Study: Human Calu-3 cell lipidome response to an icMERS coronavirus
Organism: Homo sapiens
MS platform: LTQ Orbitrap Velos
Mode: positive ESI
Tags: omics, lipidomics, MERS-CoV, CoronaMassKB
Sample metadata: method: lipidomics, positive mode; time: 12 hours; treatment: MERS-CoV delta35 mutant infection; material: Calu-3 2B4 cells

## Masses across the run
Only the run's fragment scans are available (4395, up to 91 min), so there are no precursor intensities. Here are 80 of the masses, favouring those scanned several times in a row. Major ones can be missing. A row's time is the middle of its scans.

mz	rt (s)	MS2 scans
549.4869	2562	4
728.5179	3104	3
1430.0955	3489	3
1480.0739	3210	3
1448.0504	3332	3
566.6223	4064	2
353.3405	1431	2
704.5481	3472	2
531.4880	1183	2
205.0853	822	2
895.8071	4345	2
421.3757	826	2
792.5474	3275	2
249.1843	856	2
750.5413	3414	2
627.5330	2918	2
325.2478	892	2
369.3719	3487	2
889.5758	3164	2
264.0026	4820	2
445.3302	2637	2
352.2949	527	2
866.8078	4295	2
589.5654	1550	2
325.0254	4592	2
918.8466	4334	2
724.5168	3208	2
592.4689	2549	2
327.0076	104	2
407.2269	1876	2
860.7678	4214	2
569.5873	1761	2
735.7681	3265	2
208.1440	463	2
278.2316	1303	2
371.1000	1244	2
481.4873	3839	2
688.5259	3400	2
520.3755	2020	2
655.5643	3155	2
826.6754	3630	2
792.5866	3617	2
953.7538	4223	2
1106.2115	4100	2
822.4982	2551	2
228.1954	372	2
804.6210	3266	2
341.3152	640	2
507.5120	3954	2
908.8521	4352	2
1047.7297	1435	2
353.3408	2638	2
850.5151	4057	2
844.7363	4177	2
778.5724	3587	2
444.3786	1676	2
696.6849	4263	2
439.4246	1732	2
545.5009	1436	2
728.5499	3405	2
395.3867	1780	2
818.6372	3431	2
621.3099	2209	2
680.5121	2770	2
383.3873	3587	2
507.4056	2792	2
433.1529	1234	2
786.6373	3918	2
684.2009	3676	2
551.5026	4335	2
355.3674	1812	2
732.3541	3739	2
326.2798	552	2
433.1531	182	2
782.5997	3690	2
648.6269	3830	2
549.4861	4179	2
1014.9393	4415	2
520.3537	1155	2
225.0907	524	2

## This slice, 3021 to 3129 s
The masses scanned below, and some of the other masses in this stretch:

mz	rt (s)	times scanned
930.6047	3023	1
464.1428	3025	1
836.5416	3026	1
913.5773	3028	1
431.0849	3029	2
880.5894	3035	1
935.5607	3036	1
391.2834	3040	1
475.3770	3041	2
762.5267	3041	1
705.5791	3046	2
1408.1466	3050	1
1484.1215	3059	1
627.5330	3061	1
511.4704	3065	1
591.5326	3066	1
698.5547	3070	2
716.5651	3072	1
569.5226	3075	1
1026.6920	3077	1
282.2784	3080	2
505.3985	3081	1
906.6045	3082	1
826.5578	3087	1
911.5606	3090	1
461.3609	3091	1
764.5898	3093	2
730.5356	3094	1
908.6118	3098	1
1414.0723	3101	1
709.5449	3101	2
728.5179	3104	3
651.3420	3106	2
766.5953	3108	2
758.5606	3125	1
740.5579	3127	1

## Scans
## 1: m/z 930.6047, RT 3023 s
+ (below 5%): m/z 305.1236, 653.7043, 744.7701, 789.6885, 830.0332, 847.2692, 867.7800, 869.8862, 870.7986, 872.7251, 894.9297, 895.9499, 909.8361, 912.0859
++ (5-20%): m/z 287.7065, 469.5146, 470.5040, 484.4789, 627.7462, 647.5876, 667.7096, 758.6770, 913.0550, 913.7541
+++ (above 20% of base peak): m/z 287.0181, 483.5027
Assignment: Probably PI 40:5, C49H85O13P, as [M+NH4]+.

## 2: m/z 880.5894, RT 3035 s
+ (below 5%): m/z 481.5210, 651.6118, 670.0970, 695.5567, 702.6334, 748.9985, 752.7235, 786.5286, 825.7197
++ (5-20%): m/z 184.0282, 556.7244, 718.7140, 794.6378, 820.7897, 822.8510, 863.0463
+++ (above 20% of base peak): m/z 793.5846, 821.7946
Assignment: Tentative composition C45H87NO13P+. This scan alone may not settle the call.
Peaks: m/z 184.0282 C8H9O3P+•

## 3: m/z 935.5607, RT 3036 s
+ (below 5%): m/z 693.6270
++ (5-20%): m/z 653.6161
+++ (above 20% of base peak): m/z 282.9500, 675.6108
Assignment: Ion formula C49H85NaO13P+; adduct and structure open. This scan alone may not settle the call.

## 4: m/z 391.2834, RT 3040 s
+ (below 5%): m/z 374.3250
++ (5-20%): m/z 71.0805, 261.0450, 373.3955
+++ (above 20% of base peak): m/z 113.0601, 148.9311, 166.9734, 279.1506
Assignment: Tentative composition C24H39O4+. Some main peaks are unassigned, so the spectrum may be mixed.

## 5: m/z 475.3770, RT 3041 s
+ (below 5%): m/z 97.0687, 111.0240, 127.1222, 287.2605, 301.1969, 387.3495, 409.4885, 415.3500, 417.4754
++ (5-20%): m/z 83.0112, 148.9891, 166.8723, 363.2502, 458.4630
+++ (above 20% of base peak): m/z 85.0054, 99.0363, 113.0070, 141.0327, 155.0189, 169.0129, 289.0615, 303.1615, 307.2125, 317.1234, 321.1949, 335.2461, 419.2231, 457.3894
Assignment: Ion formula C30H51O4+; adduct and structure open. This scan alone may not settle the call. Some main peaks are unassigned, so the spectrum may be mixed.

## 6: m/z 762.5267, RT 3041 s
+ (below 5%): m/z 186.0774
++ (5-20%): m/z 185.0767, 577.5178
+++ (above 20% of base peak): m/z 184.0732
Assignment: C40H77NO10P+; most likely C40H76NO10P as [M+H]+. No structure assigned. Class: Glycerophospholipids.
Peaks: m/z 184.0732 C5H15NO4P+; m/z 577.5178 C37H69O4+

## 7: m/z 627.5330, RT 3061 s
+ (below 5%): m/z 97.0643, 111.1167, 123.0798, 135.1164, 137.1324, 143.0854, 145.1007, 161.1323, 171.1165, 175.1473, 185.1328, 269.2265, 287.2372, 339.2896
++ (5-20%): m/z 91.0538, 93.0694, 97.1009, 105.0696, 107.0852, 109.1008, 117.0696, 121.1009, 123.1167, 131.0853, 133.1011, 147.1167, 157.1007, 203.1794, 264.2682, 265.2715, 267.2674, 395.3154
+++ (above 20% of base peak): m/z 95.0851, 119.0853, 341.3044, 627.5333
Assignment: Tentative composition C41H71O4+.
Peaks: m/z 91.0538 C7H7+; m/z 93.0694 C7H9+; m/z 95.0851 C7H11+; m/z 97.1009 C7H13+; m/z 105.0696 C8H9+; m/z 107.0852 C8H11+; m/z 109.1008 C8H13+; m/z 111.1167 C8H15+; m/z 117.0696 C9H9+; m/z 119.0853 C9H11+; m/z 121.1009 C9H13+; m/z 123.1167 C9H15+; m/z 131.0853 C10H11+; m/z 133.1011 C10H13+; m/z 135.1164 C10H15+; m/z 137.1324 C10H17+; m/z 147.1167 C11H15+; m/z 157.1007 C12H13+; m/z 161.1323 C12H17+; m/z 171.1165 C13H15+; m/z 203.1794 C15H23+; m/z 267.2674 C18H35O+; m/z 269.2265 C20H29+; m/z 341.3044 C21H41O3+; m/z 395.3154 C24H43O4+; m/z 627.5333 precursor

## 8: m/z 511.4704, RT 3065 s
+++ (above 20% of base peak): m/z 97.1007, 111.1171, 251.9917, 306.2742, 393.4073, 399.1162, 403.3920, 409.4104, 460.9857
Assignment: Tentative composition C32H63O4+.

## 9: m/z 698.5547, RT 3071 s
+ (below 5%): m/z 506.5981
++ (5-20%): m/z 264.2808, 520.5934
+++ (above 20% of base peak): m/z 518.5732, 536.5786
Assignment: Reads as inorganic or metal-containing ion.

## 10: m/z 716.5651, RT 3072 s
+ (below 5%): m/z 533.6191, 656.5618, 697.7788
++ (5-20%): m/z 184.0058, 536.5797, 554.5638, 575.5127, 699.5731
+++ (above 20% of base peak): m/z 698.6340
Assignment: Tentative composition C40H78NO9+. Another ion of the same compound would help confirm this. Some main peaks are unassigned, so the spectrum may be mixed.

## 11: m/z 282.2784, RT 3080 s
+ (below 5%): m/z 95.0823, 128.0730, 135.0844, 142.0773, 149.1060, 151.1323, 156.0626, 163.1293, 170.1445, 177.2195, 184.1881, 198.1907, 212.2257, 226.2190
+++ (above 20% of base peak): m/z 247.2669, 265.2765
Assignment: Tentative composition C18H36NO+.

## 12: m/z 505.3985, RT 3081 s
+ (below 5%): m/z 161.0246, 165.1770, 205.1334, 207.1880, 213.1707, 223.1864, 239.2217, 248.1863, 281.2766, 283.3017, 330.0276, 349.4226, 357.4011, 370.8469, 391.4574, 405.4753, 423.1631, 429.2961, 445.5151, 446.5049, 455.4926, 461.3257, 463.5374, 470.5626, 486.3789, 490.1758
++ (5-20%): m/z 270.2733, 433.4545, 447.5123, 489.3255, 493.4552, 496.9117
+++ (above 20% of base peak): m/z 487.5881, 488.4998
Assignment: Ion formula C30H53N2O4+; adduct and structure open. This scan alone may not settle the call.

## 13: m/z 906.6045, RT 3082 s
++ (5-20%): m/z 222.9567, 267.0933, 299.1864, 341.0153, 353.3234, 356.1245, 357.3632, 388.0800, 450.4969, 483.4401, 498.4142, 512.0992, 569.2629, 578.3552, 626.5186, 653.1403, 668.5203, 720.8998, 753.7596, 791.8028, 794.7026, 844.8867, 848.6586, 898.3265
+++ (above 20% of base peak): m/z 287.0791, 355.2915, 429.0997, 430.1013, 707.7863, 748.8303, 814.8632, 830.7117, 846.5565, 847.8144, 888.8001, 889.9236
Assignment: Tentative composition C47H89NO13P+. This scan alone may not settle the call. Some main peaks are unassigned, so the spectrum may be mixed.

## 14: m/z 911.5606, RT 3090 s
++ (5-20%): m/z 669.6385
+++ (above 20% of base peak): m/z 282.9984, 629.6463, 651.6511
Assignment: Ion formula C47H85NaO13P+; adduct and structure open. This scan alone may not settle the call. Some main peaks are unassigned, so the spectrum may be mixed.

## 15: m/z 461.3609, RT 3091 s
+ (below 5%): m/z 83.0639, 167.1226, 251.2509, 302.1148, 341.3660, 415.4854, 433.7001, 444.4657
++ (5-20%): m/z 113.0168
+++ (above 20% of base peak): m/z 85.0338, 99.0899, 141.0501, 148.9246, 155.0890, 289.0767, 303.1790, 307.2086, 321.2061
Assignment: Ion formula C29H49O4+; adduct and structure open. This scan alone may not settle the call. Some main peaks are unassigned, so the spectrum may be mixed.

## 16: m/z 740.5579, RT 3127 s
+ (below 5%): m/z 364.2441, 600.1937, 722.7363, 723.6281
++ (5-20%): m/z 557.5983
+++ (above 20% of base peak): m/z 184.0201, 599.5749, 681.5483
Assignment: Tentatively the lipid PC 34:2 (C42H80NO8P, [M+H-H2O]+).

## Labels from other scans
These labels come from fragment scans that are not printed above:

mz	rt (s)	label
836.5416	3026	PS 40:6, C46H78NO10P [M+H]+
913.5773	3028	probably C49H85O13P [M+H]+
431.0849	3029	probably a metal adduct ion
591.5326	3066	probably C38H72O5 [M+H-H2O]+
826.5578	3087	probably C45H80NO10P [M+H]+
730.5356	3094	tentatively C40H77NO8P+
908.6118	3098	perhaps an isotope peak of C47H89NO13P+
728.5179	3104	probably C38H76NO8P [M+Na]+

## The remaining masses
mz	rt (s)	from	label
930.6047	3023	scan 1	likely PI 40:5, C49H85O13P [M+NH4]+
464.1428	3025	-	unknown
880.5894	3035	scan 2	tentatively C45H87NO13P+
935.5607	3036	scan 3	probably C49H85NaO13P+
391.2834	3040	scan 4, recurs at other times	tentatively C24H39O4+ (the spectrum may be mixed) (perhaps background, or a peak's tail)
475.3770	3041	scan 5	probably C30H51O4+ (the spectrum may be mixed)
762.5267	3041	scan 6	probably C40H76NO10P [M+H]+
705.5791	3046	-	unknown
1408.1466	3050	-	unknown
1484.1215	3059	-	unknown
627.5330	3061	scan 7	tentatively C41H71O4+
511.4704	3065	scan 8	tentatively C32H63O4+
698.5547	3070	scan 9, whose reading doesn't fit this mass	unknown
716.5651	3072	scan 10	tentatively C40H78NO9+ (the spectrum may be mixed)
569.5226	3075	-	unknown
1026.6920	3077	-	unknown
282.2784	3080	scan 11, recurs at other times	tentatively C18H36NO+ (perhaps background, or a peak's tail)
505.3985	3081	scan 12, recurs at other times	probably C30H53N2O4+ (perhaps background, or a peak's tail)
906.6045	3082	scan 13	tentatively C47H89NO13P+ (the spectrum may be mixed)
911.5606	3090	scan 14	probably C47H85NaO13P+ (the spectrum may be mixed)
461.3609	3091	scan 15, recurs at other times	probably C29H49O4+ (the spectrum may be mixed) (perhaps background, or a peak's tail)
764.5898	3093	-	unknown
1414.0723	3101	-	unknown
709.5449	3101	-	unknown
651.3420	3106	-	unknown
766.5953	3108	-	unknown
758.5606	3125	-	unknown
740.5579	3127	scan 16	tentatively PC 34:2, C42H80NO8P [M+H-H2O]+